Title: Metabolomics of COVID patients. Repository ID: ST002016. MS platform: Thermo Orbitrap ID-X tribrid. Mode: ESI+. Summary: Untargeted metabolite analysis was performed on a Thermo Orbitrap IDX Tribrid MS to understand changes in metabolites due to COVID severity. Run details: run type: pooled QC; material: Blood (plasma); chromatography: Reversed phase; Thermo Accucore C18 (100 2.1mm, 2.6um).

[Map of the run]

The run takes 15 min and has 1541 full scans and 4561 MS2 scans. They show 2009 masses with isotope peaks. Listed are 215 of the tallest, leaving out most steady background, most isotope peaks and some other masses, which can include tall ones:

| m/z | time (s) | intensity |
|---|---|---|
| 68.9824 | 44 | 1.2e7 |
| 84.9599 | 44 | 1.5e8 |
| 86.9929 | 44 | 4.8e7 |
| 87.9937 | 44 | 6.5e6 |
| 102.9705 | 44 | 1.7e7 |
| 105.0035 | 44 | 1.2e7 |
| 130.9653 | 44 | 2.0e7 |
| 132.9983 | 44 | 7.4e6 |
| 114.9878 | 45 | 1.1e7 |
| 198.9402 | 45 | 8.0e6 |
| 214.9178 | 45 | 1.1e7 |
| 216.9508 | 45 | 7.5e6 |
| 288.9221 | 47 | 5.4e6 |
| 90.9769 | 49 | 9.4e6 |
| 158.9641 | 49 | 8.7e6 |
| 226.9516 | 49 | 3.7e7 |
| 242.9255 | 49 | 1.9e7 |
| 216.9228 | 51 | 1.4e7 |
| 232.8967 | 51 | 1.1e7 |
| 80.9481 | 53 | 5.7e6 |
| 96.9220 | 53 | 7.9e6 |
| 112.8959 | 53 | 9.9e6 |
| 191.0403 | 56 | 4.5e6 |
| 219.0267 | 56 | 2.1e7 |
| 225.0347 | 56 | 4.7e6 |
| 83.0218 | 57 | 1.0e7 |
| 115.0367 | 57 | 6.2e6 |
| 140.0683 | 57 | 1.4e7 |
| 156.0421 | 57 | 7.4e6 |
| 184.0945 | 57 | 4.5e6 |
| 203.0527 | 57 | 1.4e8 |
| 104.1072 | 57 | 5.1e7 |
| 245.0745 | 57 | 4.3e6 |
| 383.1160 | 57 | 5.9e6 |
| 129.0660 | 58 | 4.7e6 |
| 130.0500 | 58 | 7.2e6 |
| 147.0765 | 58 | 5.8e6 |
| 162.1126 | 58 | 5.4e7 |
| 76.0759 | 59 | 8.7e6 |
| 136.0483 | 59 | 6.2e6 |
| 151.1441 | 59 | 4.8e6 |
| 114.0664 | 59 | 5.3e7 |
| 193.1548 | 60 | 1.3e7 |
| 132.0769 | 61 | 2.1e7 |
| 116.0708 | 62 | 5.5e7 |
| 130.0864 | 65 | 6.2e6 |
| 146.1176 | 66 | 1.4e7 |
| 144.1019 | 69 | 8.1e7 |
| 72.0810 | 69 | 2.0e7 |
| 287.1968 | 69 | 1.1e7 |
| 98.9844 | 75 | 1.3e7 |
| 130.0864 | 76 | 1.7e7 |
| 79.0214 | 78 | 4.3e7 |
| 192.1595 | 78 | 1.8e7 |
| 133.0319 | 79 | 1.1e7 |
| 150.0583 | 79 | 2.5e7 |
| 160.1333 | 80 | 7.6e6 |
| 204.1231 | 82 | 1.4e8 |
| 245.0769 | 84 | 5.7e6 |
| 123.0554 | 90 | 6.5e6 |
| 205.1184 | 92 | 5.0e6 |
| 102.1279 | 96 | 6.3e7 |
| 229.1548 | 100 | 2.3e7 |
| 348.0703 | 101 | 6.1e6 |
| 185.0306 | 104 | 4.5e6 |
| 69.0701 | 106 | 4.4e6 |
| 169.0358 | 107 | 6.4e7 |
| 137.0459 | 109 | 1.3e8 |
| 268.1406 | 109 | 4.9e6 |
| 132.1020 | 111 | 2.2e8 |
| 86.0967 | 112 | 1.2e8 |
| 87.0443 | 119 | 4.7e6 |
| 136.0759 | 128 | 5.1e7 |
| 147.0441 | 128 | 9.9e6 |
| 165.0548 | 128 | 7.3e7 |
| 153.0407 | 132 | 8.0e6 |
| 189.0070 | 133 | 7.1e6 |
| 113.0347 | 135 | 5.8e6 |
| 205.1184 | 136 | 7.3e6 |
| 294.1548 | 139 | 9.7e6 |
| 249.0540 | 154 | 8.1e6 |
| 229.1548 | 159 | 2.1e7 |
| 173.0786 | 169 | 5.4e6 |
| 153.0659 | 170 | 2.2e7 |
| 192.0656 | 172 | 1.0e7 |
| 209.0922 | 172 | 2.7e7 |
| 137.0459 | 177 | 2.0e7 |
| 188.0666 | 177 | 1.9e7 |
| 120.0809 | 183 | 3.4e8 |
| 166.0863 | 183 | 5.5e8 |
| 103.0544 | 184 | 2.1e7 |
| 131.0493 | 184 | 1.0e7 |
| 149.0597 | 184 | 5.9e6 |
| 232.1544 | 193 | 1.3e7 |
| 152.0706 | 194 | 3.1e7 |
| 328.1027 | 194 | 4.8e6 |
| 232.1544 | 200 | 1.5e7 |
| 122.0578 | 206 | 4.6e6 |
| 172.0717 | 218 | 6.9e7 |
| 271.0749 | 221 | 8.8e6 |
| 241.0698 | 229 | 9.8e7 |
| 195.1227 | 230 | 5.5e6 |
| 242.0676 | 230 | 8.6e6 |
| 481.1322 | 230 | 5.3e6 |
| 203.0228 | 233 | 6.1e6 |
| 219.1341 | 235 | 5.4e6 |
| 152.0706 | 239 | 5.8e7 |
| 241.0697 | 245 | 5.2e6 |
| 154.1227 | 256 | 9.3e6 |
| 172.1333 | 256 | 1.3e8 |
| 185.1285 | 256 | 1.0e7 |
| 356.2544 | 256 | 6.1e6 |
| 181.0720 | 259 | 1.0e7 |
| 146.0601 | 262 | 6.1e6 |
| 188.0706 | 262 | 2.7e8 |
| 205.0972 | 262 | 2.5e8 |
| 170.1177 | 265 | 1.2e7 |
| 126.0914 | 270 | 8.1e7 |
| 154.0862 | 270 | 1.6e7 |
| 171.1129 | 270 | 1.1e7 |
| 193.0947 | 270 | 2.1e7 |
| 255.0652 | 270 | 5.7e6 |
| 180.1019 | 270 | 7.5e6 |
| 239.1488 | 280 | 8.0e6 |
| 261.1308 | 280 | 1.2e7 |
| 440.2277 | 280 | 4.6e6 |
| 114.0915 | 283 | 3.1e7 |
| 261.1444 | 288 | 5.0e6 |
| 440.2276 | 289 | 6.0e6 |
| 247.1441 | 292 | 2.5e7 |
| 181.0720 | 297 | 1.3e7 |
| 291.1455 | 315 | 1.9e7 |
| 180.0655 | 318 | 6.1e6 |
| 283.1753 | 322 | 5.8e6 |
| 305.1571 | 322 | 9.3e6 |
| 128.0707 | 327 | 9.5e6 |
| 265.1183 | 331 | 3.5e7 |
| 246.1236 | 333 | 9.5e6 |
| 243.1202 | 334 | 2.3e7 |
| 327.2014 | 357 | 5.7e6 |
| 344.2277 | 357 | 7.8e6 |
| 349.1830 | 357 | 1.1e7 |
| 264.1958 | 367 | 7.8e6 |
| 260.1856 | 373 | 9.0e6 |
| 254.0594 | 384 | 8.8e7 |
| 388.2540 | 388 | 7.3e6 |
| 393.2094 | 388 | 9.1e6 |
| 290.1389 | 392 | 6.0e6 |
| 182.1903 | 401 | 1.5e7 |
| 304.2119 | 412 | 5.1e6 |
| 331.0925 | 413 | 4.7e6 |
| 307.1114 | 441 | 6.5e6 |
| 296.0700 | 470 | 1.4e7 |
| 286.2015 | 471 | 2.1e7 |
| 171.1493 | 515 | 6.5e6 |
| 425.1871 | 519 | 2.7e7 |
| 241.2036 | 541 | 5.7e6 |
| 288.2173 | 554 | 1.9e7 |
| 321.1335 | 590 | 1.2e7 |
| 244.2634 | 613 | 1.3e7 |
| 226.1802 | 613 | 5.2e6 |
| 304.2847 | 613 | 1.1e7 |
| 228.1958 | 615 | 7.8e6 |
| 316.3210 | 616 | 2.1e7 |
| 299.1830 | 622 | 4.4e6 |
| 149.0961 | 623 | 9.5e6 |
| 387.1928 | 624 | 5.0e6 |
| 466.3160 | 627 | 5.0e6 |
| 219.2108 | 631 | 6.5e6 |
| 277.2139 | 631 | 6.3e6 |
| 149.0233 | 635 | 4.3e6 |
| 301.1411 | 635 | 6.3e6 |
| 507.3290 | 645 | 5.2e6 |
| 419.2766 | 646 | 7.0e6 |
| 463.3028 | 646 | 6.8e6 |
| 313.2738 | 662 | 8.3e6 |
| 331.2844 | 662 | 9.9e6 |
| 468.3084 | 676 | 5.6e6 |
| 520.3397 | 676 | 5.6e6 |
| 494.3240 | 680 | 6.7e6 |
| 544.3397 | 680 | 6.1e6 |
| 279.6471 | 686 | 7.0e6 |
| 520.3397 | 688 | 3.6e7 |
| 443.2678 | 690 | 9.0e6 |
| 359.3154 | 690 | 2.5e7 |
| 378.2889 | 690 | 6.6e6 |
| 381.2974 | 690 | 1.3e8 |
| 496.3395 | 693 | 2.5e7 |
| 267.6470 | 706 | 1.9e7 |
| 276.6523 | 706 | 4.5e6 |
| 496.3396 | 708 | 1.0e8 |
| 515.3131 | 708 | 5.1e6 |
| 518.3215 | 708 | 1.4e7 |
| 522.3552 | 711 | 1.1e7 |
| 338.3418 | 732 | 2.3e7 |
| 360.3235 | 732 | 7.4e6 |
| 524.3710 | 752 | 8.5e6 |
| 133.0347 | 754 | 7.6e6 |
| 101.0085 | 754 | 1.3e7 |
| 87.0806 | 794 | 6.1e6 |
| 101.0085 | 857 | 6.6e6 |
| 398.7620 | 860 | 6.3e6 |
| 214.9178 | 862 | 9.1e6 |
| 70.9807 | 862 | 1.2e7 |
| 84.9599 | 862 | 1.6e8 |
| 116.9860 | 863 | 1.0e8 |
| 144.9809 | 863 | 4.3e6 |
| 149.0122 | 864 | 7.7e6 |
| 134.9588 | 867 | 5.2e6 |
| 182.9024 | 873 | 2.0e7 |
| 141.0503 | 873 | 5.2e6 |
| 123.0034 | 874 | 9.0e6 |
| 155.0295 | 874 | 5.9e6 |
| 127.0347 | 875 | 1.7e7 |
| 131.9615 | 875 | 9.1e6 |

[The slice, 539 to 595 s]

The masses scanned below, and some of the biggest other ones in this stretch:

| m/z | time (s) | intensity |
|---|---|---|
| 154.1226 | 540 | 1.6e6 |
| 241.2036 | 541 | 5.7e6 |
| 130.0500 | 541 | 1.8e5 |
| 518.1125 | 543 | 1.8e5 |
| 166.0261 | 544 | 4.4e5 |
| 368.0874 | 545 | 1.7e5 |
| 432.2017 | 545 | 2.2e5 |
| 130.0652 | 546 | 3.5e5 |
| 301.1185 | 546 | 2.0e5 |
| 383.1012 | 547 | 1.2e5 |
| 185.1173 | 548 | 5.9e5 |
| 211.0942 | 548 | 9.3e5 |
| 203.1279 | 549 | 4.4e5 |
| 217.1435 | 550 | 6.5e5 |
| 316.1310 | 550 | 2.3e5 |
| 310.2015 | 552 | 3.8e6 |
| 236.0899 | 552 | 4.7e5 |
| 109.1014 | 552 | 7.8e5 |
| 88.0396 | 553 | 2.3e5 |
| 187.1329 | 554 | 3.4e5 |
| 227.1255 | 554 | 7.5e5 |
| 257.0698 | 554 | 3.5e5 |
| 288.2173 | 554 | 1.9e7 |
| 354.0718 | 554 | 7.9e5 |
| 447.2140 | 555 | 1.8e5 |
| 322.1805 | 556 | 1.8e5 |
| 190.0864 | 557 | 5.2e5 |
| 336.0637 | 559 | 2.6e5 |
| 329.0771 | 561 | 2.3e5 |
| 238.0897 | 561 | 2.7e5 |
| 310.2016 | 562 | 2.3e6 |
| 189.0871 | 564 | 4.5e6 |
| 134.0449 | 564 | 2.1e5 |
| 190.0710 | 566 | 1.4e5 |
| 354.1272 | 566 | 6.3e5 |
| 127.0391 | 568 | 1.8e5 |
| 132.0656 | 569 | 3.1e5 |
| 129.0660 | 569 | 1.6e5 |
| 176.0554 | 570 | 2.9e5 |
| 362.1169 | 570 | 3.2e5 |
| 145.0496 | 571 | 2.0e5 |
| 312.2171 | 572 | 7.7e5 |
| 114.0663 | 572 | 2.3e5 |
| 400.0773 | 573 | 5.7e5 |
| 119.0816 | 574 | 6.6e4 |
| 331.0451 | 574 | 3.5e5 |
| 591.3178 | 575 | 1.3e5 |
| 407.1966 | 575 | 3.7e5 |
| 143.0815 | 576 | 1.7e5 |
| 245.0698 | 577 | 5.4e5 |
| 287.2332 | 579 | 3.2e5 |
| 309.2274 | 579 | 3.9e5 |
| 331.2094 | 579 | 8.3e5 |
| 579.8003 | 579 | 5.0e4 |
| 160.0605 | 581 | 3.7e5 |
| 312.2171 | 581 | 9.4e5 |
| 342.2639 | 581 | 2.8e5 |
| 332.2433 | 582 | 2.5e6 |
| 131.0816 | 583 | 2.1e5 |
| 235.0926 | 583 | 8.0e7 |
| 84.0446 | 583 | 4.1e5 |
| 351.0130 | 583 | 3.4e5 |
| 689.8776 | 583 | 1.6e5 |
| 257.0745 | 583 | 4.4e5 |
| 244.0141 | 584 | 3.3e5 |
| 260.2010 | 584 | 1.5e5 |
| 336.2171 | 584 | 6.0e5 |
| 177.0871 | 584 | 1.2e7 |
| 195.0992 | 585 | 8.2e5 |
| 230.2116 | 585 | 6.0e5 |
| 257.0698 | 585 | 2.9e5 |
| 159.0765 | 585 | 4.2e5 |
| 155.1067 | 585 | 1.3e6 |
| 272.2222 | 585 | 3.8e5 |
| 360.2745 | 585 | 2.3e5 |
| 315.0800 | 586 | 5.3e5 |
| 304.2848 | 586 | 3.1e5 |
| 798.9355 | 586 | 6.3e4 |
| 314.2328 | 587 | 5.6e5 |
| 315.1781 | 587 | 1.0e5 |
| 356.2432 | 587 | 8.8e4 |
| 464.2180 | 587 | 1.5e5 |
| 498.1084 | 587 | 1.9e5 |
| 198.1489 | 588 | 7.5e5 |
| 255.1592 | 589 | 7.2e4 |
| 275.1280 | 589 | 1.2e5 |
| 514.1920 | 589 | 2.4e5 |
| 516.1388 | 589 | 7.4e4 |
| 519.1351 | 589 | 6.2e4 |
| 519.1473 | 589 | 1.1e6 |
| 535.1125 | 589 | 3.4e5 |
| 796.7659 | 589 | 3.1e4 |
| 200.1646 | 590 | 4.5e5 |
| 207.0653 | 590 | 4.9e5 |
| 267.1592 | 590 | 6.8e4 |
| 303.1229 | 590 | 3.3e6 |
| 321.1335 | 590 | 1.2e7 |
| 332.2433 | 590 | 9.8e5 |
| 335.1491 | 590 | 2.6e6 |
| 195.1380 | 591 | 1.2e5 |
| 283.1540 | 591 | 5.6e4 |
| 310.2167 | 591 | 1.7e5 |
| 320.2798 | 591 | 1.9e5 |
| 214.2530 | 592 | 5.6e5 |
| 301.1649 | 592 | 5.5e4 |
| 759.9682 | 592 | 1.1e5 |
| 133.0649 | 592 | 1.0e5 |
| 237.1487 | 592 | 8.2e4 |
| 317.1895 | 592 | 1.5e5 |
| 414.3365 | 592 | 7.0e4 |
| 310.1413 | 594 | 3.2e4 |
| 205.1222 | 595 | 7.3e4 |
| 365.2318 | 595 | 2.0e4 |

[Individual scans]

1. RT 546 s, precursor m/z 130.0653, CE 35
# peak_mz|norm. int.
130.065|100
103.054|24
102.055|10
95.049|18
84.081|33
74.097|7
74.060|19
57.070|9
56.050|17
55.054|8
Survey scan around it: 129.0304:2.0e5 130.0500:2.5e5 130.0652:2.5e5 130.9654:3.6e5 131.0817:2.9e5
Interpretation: Tentative composition C9H8N+. This spectrum alone may not be enough to confirm it. The spectrum may be mixed.

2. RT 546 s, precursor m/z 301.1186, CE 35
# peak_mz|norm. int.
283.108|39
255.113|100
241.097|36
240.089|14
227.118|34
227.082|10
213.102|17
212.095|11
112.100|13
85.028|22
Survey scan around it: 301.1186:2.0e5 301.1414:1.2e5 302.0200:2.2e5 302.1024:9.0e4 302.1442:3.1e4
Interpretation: C16H17N2O4+; most likely C16H16N2O4 as [M+H]+. No structure assigned. Confidence 0.81.
Assigned peaks:
- 85.028 C4H5O2+
- 212.095 C13H12N2O+•
- 213.102 C13H13N2O+
- 227.082 C13H11N2O2+
- 227.118 C14H15N2O+
- 240.089 C14H12N2O2+•
- 241.097 C14H13N2O2+
- 255.113 C15H15N2O2+
- 283.108 C16H15N2O3+

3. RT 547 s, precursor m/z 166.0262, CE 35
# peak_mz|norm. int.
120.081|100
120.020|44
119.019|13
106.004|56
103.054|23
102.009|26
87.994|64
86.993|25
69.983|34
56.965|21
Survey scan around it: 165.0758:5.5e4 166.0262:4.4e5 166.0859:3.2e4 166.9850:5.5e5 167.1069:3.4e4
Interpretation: Tentative composition C6H9KNO2+. Another ion of the same compound would help confirm this. Much of the strong signal is not assigned to this ion.

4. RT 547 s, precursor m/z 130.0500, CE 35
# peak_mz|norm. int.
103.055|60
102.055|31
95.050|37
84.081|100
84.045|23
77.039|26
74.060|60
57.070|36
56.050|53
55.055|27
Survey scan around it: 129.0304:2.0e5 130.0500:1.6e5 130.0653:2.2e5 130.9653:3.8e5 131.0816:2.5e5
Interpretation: Composition C5H8NO3+; not identified further. The spectrum may be mixed.

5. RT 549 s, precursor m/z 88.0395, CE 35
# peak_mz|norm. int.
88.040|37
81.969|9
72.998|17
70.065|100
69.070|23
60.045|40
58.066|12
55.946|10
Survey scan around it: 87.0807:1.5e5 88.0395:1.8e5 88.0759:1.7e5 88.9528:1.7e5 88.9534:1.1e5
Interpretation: C3H6NO2+; most likely C3H5NO2 as [M+H]+. No structure assigned. The spectrum may be mixed.

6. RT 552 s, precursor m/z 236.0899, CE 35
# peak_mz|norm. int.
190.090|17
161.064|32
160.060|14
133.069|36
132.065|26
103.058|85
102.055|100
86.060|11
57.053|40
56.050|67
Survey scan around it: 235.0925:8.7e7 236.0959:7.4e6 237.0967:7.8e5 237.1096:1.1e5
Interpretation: Small ions: 160.060 C6H10NO4+, 132.065 C5H10NO3+, 102.055 C4H8NO2+, 86.060 C4H8NO+, 56.050 C3H6N+. Formula: undetermined. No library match. The spectrum may be mixed.

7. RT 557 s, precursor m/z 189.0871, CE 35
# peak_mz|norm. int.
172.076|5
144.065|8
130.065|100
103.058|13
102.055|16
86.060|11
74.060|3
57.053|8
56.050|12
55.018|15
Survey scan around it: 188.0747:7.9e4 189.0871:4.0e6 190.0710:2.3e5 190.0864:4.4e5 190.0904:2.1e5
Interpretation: Composition C7H13N2O4+; not identified further. A better scan would help confirm this. Much of the strong signal is not assigned to this ion.

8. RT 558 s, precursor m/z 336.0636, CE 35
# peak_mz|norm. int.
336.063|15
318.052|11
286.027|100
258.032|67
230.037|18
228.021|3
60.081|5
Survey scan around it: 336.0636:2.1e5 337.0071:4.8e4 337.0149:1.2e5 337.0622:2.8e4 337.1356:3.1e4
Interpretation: [M+H]+ of C16H14ClNO5; a weak lead is COC(=O)c1c(C)nc(CO)c(C(=O)O)c1-c1ccccc1Cl or something close to it. Confidence 0.51.
Assigned peaks:
- 230.037 C13H9ClNO+
- 258.032 C14H9ClNO2+
- 286.027 C15H9ClNO3+
- 318.052 C16H13ClNO4+
- 336.063 precursor
Possible structures for C16H14ClNO5 [M+H]+ (probability):
- COC(=O)c1c(C)nc(CO)c(C(=O)O)c1-c1ccccc1Cl: 0.41
- something else: 0.59

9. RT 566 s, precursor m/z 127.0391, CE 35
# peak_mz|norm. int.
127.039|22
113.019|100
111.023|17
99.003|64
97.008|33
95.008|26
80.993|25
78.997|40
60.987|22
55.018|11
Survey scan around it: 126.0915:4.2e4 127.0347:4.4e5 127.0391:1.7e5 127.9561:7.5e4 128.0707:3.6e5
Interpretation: Tentative composition C6H7O3+. Much of the strong signal is not assigned to this ion. The spectrum may be mixed.

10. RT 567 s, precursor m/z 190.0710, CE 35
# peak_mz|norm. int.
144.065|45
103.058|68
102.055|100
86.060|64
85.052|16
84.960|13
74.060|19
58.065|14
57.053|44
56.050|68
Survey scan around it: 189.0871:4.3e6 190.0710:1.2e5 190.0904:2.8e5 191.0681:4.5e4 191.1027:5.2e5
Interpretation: Composition C7H12NO5+; not identified further. Confidence 0.99.
Assigned peaks:
- 56.050 C3H6N+
- 58.065 C3H8N+
- 74.060 C3H8NO+
- 86.060 C4H8NO+
- 102.055 C4H8NO2+
- 144.065 C6H10NO3+

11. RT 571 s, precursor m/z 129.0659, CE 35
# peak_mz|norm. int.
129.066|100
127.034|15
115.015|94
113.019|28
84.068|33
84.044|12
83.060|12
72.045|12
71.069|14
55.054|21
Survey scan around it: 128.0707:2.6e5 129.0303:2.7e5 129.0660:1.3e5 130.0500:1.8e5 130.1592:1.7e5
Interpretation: Composition C5H9N2O2+; not identified further. The spectrum may be mixed.

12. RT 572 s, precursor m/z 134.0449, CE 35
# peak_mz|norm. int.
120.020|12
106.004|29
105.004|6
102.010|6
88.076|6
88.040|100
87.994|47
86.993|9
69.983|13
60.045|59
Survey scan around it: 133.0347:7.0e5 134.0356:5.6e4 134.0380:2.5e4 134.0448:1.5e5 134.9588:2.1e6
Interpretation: Tentative composition C4H8NO4+. This spectrum alone may not be enough to confirm it. Confidence 0.57.
Assigned peaks:
- 60.045 C2H6NO+
- 88.040 C3H6NO2+
Possible structures for C4H7NO4 [M+H]+ (probability):
- Iminodiacetic acid, O=C(O)CNCC(=O)O: 0.42
- something else: 0.58

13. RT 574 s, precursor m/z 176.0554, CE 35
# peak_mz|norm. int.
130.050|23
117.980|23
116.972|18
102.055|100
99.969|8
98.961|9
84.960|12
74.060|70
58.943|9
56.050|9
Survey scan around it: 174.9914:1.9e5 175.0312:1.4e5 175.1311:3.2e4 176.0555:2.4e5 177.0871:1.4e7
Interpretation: Tentative composition C6H10NO5+. This spectrum alone may not be enough to confirm it. Confidence 0.80.
Assigned peaks:
- 56.050 C3H6N+
- 74.060 C3H8NO+
- 102.055 C4H8NO2+
- 130.050 C5H8NO3+

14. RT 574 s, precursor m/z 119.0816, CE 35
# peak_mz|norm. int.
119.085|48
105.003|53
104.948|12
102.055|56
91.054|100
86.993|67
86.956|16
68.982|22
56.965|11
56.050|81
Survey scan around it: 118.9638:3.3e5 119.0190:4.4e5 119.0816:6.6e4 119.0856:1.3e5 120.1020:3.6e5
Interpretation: C4H11N2O2+; most likely C4H10N2O2 as [M+H]+. No structure assigned. Much of the strong signal is not assigned to this ion. The spectrum may be mixed.

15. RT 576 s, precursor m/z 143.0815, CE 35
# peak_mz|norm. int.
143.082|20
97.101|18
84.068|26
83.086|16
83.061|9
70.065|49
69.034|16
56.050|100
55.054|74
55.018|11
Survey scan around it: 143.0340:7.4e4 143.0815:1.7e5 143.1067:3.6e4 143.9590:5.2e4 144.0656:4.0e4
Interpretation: [M+H]+ of C6H10N2O2; a weak lead is 1,5,6,7,8,8a-hexahydro-[1,3]oxazolo[3,4-a]pyrazin-3-one, O=C1OCC2CNCCN12 or something close to it. Confidence 0.52.
Assigned peaks:
- 55.018 C3H3O+
- 55.054 C4H7+
- 56.050 C3H6N+
- 69.034 C4H5O+
- 70.065 C4H8N+
- 83.061 C4H7N2+
- 143.082 precursor
Possible structures for C6H10N2O2 [M+H]+ (probability):
- 1,5,6,7,8,8a-hexahydro-[1,3]oxazolo[3,4-a]pyrazin-3-one, O=C1OCC2CNCCN12: 0.41
- something else: 0.59

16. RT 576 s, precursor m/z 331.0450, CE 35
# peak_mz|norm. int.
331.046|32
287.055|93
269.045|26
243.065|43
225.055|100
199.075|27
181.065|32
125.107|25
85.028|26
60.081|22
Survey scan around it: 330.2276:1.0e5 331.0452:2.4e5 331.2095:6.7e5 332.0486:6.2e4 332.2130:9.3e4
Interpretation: Reads as calcium adduct ion (CaC10H15N2O8+). Confidence 0.71. The spectrum may be mixed.

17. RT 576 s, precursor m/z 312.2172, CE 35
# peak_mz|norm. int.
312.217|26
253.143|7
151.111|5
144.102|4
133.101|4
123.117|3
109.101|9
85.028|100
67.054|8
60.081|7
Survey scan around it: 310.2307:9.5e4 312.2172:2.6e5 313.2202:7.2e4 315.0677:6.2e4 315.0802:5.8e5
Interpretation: [M+H]+ of CAR 10:2, C17H29NO4 (rule-based lipid annotation). Double-bond position and branching are not determined.
Assigned peaks:
- 60.081 C3H10N+
- 67.054 C5H7+
- 85.028 C4H5O2+
- 109.101 C8H13+
- 151.111 C10H15O+
- 253.143 C14H21O4+
- 312.217 precursor

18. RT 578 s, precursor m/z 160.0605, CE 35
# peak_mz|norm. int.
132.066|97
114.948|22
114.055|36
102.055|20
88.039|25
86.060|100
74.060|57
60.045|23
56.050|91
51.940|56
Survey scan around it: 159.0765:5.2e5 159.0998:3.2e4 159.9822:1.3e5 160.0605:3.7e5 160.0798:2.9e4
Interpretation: Composition C6H10NO4+; not identified further. Confidence 1.00. Likely class: Carboxylic acids and derivatives.
Assigned peaks:
- 56.050 C3H6N+
- 60.045 C2H6NO+
- 74.060 C3H8NO+
- 86.060 C4H8NO+
- 88.039 C3H6NO2+
- 102.055 C4H8NO2+
- 114.055 C5H8NO2+
- 132.066 C5H10NO3+

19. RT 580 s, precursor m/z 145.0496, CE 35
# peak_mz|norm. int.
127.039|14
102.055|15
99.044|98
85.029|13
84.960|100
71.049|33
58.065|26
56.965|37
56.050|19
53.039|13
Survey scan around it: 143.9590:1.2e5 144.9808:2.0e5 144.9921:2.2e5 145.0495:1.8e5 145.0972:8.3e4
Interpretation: Composition C6H9O4+; not identified further. Much of the strong signal is not assigned to this ion. The spectrum may be mixed.

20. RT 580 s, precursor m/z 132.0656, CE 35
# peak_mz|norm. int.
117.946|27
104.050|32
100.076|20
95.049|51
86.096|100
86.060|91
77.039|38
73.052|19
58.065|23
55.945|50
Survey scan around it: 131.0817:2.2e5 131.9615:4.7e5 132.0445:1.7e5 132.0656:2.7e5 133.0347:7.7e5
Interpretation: C5H10NO3+; most likely C5H9NO3 as [M+H]+. No structure assigned. The spectrum may be mixed.

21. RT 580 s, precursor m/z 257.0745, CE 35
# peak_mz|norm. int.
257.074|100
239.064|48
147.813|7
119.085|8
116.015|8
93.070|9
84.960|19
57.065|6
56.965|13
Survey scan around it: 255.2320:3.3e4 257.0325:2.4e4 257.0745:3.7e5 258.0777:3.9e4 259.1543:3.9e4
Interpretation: Composition C8H14N2NaO6+; not identified further. Another ion of the same compound would help confirm this.

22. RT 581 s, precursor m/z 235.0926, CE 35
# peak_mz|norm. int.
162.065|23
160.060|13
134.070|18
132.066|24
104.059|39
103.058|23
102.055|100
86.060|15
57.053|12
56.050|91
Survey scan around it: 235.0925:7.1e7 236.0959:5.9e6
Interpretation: Tentatively Ethylenediaminetriacetic acid, O=C(O)CNCCN(CC(=O)O)CC(=O)O (C8H14N2O6, [M+H]+). Confidence 0.61. Likely class: Carboxylic acids and derivatives.
Assigned peaks:
- 56.050 C3H6N+
- 86.060 C4H8NO+
- 102.055 C4H8NO2+
- 132.066 C5H10NO3+
- 160.060 C6H10NO4+
Possible structures for C8H14N2O6 [M+H]+ (probability):
- Ethylenediaminetriacetic acid, O=C(O)CNCCN(CC(=O)O)CC(=O)O: 0.61
- something else: 0.39

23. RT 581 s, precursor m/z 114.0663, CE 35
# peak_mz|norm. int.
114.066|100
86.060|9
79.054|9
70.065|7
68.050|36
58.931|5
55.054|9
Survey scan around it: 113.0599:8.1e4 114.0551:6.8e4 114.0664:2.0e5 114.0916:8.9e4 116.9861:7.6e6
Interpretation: C4H8N3O+; most likely C4H7N3O as [M+H]+. No structure assigned.

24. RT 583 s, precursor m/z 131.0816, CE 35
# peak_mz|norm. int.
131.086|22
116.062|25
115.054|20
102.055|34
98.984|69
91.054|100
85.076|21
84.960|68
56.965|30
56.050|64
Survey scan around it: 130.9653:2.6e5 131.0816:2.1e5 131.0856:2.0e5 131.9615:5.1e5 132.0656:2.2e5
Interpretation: C5H11N2O2+; most likely C5H10N2O2 as [M+H]+. No structure assigned. Much of the strong signal is not assigned to this ion. The spectrum may be mixed.

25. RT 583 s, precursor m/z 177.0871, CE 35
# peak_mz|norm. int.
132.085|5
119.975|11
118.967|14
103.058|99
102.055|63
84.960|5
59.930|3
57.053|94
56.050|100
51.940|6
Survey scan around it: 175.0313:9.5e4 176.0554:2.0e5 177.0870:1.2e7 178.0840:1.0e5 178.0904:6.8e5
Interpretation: [M+H]+ of C6H12N2O4, probably Ethylenediaminediacetic acid, O=C(O)CNCCNCC(=O)O. Much of the strong signal is not assigned to this ion.

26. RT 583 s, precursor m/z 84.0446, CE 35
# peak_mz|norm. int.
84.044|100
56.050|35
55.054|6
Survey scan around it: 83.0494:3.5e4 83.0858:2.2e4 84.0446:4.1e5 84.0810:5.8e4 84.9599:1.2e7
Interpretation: C4H6NO+; most likely C4H5NO as [M+H]+. No structure assigned. A better scan would help confirm this. Confidence 0.75.
Assigned peaks:
- 56.050 C3H6N+
- 84.044 precursor

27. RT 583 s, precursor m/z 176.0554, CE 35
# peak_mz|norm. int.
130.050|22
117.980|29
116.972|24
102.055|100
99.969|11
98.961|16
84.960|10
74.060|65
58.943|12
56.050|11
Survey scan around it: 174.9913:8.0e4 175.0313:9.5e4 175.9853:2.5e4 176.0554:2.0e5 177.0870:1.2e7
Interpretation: Tentative composition C6H10NO5+. This spectrum alone may not be enough to confirm it. Confidence 0.84.
Assigned peaks:
- 56.050 C3H6N+
- 74.060 C3H8NO+
- 102.055 C4H8NO2+
- 130.050 C5H8NO3+

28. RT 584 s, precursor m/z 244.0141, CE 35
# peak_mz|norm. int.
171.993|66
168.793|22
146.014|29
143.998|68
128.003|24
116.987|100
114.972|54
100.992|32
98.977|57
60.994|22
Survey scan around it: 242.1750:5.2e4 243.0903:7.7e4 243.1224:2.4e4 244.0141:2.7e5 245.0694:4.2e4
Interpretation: Reads as iron adduct ion (FeC7H12N2O4+). Confidence 0.89.

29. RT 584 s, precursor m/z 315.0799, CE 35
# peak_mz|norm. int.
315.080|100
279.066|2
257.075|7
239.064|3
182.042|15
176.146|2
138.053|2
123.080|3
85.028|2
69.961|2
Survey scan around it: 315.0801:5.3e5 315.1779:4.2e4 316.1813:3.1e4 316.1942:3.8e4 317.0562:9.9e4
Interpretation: Likely EDTA, O=C(O)CN(CCN(CC(=O)O)CC(=O)O)CC(=O)O or a close isomer (C10H16N2O8, [M+Na]+). Confidence 0.86. Likely class: Carboxylic acids and derivatives.
Assigned peaks:
- 85.028 C4H5O2+
- 123.080 C8H11O+
- 138.053 C5H9NNaO2+
- 182.042 C6H9NNaO4+
- 239.064 C8H12N2NaO5+
- 257.075 C8H14N2NaO6+
- 315.080 precursor
Possible structures for C10H16N2O8 [M+Na]+ (probability):
- EDTA, O=C(O)CN(CCN(CC(=O)O)CC(=O)O)CC(=O)O: 0.38
- O=CC(O)N(CCN(CC(=O)O)CC(=O)O)CC(=O)O: 0.06
- something else: 0.56

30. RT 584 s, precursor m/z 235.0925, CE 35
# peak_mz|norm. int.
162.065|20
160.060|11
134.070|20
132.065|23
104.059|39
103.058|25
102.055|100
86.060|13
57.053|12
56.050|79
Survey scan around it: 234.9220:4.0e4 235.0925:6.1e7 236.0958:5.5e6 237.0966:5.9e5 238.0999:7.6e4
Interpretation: Tentatively Ethylenediaminetriacetic acid, O=C(O)CNCCN(CC(=O)O)CC(=O)O (C8H14N2O6, [M+H]+). Confidence 0.61. Likely class: Carboxylic acids and derivatives.
Assigned peaks:
- 56.050 C3H6N+
- 86.060 C4H8NO+
- 102.055 C4H8NO2+
- 132.065 C5H10NO3+
- 160.060 C6H10NO4+
Possible structures for C8H14N2O6 [M+H]+ (probability):
- Ethylenediaminetriacetic acid, O=C(O)CNCCN(CC(=O)O)CC(=O)O: 0.61
- something else: 0.39

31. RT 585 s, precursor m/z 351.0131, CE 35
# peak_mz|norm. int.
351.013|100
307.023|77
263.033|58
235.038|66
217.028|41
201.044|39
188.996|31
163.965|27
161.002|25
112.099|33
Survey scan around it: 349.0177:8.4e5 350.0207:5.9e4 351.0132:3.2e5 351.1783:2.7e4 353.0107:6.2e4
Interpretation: Mass differences fit CO2 to 307.023. Candidate ion formulas, none certain: C10H11N2O10S+ 0.24. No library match.

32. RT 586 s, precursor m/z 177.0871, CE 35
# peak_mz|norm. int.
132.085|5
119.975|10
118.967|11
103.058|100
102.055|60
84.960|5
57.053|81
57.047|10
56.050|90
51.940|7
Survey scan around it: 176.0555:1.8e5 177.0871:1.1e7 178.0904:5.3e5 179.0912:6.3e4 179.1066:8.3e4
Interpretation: Composition C6H13N2O4+; not identified further. Much of the strong signal is not assigned to this ion.

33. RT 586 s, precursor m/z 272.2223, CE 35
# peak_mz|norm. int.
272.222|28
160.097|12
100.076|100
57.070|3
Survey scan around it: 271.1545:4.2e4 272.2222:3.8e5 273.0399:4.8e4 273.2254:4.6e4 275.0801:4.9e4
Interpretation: C15H30NO3+; most likely C15H29NO3 as [M+H]+. No structure assigned. Confidence 1.00.
Assigned peaks:
- 100.076 C5H10NO+
- 160.097 C7H14NO3+
- 272.222 precursor

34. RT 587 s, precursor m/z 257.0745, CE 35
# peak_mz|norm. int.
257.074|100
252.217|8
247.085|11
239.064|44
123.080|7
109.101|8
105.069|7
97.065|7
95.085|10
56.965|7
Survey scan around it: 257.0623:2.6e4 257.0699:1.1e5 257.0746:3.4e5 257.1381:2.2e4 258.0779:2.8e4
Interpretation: Tentatively Ethylenediaminetriacetic acid, O=C(O)CNCCN(CC(=O)O)CC(=O)O (C8H14N2O6, [M+Na]+). Confidence 0.56. Likely class: Carboxylic acids and derivatives. Another ion of the same compound would help confirm this.
Assigned peaks:
- 95.085 C7H11+
- 97.065 C6H9O+
- 105.069 C8H9+
- 123.080 C8H11O+
- 239.064 C8H12N2NaO5+
- 257.074 precursor

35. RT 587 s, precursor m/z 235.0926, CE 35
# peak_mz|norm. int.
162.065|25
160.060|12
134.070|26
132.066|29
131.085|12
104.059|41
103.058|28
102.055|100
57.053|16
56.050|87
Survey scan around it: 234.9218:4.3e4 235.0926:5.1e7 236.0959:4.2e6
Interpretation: Tentatively Ethylenediaminetriacetic acid, O=C(O)CNCCN(CC(=O)O)CC(=O)O (C8H14N2O6, [M+H]+). Confidence 0.61. Likely class: Carboxylic acids and derivatives.
Assigned peaks:
- 56.050 C3H6N+
- 102.055 C4H8NO2+
- 132.066 C5H10NO3+
- 160.060 C6H10NO4+
Possible structures for C8H14N2O6 [M+H]+ (probability):
- Ethylenediaminetriacetic acid, O=C(O)CNCCN(CC(=O)O)CC(=O)O: 0.61
- something else: 0.39

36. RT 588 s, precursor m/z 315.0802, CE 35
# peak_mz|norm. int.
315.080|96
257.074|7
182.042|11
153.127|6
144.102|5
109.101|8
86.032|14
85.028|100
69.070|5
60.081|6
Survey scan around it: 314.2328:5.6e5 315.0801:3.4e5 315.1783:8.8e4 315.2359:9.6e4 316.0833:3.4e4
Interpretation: [M+Na]+ of C10H16N2O8, probably EDTA, O=C(O)CN(CCN(CC(=O)O)CC(=O)O)CC(=O)O. Confidence 0.75. Likely class: Carboxylic acids and derivatives. A better scan would help confirm this.
Assigned peaks:
- 60.081 C3H10N+
- 69.070 C5H9+
- 85.028 C4H5O2+
- 109.101 C8H13+
- 144.102 C7H14NO2+
- 182.042 C6H9NNaO4+
- 257.074 C8H14N2NaO6+
- 315.080 precursor
Possible structures for C10H16N2O8 [M+Na]+ (probability):
- EDTA, O=C(O)CN(CCN(CC(=O)O)CC(=O)O)CC(=O)O: 0.75
- O=CC(O)N(CCN(CC(=O)O)CC(=O)O)CC(=O)O: 0.05
- something else: 0.20

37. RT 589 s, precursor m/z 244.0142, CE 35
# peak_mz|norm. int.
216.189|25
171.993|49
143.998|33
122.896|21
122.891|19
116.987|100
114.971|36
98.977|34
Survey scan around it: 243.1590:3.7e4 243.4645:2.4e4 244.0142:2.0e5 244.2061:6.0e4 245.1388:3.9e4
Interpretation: Reads as inorganic or metal-containing ion. Confidence 0.80.

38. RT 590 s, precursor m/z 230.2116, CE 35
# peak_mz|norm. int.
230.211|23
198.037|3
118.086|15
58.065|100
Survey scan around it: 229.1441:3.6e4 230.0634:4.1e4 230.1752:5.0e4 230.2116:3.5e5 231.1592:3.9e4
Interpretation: Composition C13H28NO2+; not identified further. Confidence 1.00.
Assigned peaks:
- 58.065 C3H8N+
- 118.086 C5H12NO2+
- 230.211 precursor
Possible structures for C13H28NO2 [M]+ (probability):
- (2-methoxy-2-oxoethyl)-dimethyl-octylazanium, CCCCCCCC[N+](C)(C)CC(=O)OC: 0.25
- something else: 0.75

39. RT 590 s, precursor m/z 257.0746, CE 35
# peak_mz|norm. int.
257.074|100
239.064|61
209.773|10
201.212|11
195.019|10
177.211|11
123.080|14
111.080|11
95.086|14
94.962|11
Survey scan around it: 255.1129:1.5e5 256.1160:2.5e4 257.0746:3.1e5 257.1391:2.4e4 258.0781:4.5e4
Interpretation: Tentatively Ethylenediaminetriacetic acid, O=C(O)CNCCN(CC(=O)O)CC(=O)O (C8H14N2O6, [M+Na]+). Confidence 0.66. Likely class: Carboxylic acids and derivatives. Another ion of the same compound would help confirm this.
Assigned peaks:
- 95.086 C7H11+
- 111.080 C7H11O+
- 123.080 C8H11O+
- 239.064 C8H12N2NaO5+
- 257.074 precursor

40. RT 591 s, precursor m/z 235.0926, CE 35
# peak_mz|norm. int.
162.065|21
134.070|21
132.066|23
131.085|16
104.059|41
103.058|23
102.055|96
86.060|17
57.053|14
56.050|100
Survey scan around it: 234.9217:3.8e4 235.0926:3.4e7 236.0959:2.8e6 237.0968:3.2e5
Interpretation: Tentatively Ethylenediaminetriacetic acid, O=C(O)CNCCN(CC(=O)O)CC(=O)O (C8H14N2O6, [M+H]+). Confidence 0.60. Likely class: Carboxylic acids and derivatives.
Assigned peaks:
- 56.050 C3H6N+
- 86.060 C4H8NO+
- 102.055 C4H8NO2+
- 132.066 C5H10NO3+
Possible structures for C8H14N2O6 [M+H]+ (probability):
- Ethylenediaminetriacetic acid, O=C(O)CNCCN(CC(=O)O)CC(=O)O: 0.60
- something else: 0.40

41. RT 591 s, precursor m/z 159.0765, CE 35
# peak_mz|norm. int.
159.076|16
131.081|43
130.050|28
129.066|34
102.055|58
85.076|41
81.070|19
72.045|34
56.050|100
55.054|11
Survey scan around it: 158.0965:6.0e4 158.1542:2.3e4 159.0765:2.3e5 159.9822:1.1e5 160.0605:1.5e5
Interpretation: Composition C6H11N2O3+; not identified further. Confidence 0.99. Likely class: Carboxylic acids and derivatives.
Assigned peaks:
- 55.054 C4H7+
- 56.050 C3H6N+
- 72.045 C3H6NO+
- 85.076 C4H9N2+
- 102.055 C4H8NO2+
- 129.066 C5H9N2O2+
- 130.050 C5H8NO3+
- 131.081 C5H11N2O2+
- 159.076 precursor
Possible structures for C6H10N2O3 [M+H]+ (probability):
- 2-(2-oxopiperazin-1-yl)acetic acid, O=C(O)CN1CCNCC1=O: 0.13
- something else: 0.87

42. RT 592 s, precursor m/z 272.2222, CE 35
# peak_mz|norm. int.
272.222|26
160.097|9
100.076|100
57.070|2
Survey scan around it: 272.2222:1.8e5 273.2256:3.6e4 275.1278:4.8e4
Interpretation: C15H30NO3+; most likely C15H29NO3 as [M+H]+. No structure assigned. Confidence 1.00.
Assigned peaks:
- 100.076 C5H10NO+
- 160.097 C7H14NO3+
- 272.222 precursor

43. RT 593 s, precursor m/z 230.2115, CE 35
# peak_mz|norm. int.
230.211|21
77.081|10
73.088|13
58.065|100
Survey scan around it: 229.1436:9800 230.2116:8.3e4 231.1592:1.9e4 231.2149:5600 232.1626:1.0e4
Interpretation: Composition C13H28NO2+; not identified further. Confidence 0.98.
Assigned peaks:
- 58.065 C3H8N+
- 230.211 precursor

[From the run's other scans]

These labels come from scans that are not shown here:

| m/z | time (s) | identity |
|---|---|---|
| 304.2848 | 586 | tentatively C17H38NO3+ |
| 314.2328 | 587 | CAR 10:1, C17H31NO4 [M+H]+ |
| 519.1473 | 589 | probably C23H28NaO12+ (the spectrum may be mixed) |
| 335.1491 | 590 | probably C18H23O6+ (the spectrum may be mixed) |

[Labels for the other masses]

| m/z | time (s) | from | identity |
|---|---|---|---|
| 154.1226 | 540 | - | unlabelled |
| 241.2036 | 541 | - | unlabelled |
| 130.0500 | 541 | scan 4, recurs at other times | probably C5H8NO3+ (the spectrum may be mixed) (perhaps background, or a peak's tail) |
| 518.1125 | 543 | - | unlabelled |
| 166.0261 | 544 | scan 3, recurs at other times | tentatively C6H9KNO2+ (the spectrum may be mixed) (perhaps background, or a peak's tail) |
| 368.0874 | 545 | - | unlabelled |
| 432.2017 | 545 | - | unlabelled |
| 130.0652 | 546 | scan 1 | tentatively C9H8N+ (the spectrum may be mixed) |
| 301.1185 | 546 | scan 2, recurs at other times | probably C16H16N2O4 [M+H]+ (perhaps background, or a peak's tail) |
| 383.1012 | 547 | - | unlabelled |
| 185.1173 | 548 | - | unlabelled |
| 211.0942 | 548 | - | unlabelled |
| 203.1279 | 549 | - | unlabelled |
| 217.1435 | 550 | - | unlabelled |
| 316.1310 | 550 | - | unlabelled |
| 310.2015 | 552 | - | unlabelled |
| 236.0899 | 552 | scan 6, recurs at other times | unlabelled (perhaps background, or a peak's tail) |
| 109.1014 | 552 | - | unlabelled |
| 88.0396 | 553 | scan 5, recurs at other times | probably C3H5NO2 [M+H]+ (the spectrum may be mixed) (perhaps background, or a peak's tail) |
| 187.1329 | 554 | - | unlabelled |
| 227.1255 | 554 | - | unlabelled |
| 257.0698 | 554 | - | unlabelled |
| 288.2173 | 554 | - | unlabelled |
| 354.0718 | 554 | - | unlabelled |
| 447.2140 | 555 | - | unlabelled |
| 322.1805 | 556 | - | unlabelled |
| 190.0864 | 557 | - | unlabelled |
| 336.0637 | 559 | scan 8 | tentatively COC(=O)c1c(C)nc(CO)c(C(=O)O)c1-c1ccccc1Cl or an isomer, C16H14ClNO5 [M+H]+ |
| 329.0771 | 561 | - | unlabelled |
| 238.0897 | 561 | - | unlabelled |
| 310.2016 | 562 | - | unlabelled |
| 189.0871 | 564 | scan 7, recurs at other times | probably C7H13N2O4+ (the spectrum may be mixed) (perhaps background, or a peak's tail) |
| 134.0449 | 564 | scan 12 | tentatively C4H8NO4+ |
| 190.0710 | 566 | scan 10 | C7H12NO5+ |
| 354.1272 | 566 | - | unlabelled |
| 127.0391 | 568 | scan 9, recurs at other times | tentatively C6H7O3+ (the spectrum may be mixed) (perhaps background, or a peak's tail) |
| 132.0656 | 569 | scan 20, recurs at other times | probably C5H9NO3 [M+H]+ (the spectrum may be mixed) (perhaps background, or a peak's tail) |
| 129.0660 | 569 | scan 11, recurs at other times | probably C5H9N2O2+ (the spectrum may be mixed) (perhaps background, or a peak's tail) |
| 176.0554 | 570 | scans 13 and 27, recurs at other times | tentatively C6H10NO5+ (perhaps background, or a peak's tail) |
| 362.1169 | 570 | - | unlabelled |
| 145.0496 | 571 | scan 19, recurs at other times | probably C6H9O4+ (the spectrum may be mixed) (perhaps background, or a peak's tail) |
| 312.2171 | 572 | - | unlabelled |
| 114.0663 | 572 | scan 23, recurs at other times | probably C4H7N3O [M+H]+ (perhaps background, or a peak's tail) |
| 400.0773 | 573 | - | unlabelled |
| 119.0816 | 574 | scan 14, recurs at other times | probably C4H10N2O2 [M+H]+ (the spectrum may be mixed) (perhaps background, or a peak's tail) |
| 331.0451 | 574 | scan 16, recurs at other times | probably a calcium adduct ion (perhaps background, or a peak's tail) |
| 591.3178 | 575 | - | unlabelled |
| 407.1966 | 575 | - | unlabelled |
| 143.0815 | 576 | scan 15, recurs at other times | tentatively 1,5,6,7,8,8a-hexahydro-[1,3]oxazolo[3,4-a]pyrazin-3-one or an isomer, C6H10N2O2 [M+H]+ (perhaps background, or a peak's tail) |
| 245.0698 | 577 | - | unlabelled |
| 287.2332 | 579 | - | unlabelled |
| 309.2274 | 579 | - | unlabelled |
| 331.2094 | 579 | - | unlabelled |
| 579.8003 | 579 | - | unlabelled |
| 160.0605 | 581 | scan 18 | C6H10NO4+ |
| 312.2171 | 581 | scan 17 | CAR 10:2, C17H29NO4 [M+H]+ |
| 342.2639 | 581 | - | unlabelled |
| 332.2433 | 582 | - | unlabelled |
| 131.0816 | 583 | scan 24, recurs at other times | probably C5H10N2O2 [M+H]+ (the spectrum may be mixed) (perhaps background, or a peak's tail) |
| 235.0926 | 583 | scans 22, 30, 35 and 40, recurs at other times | tentatively Ethylenediaminetriacetic acid, C8H14N2O6 [M+H]+ (perhaps background, or a peak's tail) |
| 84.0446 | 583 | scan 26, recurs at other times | probably C4H5NO [M+H]+ (perhaps background, or a peak's tail) |
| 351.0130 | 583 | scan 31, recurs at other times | unlabelled (perhaps background, or a peak's tail) |
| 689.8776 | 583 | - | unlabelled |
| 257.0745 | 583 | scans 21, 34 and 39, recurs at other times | tentatively Ethylenediaminetriacetic acid, C8H14N2O6 [M+Na]+ (perhaps background, or a peak's tail) |
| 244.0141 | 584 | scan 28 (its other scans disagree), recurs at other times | probably an iron adduct ion (perhaps background, or a peak's tail) |
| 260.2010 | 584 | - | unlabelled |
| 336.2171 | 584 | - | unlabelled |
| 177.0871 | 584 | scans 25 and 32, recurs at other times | likely Ethylenediaminediacetic acid, C6H12N2O4 [M+H]+ (the spectrum may be mixed) (perhaps background, or a peak's tail) |
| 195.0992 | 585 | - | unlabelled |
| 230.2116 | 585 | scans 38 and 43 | C13H28NO2+ |
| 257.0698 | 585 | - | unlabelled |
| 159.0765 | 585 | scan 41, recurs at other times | C6H11N2O3+ (perhaps background, or a peak's tail) |
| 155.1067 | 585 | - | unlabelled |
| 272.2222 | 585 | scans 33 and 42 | probably C15H29NO3 [M+H]+ |
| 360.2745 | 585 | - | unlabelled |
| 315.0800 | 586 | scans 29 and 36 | likely EDTA or an isomer, C10H16N2O8 [M+Na]+, usually a lab contaminant |
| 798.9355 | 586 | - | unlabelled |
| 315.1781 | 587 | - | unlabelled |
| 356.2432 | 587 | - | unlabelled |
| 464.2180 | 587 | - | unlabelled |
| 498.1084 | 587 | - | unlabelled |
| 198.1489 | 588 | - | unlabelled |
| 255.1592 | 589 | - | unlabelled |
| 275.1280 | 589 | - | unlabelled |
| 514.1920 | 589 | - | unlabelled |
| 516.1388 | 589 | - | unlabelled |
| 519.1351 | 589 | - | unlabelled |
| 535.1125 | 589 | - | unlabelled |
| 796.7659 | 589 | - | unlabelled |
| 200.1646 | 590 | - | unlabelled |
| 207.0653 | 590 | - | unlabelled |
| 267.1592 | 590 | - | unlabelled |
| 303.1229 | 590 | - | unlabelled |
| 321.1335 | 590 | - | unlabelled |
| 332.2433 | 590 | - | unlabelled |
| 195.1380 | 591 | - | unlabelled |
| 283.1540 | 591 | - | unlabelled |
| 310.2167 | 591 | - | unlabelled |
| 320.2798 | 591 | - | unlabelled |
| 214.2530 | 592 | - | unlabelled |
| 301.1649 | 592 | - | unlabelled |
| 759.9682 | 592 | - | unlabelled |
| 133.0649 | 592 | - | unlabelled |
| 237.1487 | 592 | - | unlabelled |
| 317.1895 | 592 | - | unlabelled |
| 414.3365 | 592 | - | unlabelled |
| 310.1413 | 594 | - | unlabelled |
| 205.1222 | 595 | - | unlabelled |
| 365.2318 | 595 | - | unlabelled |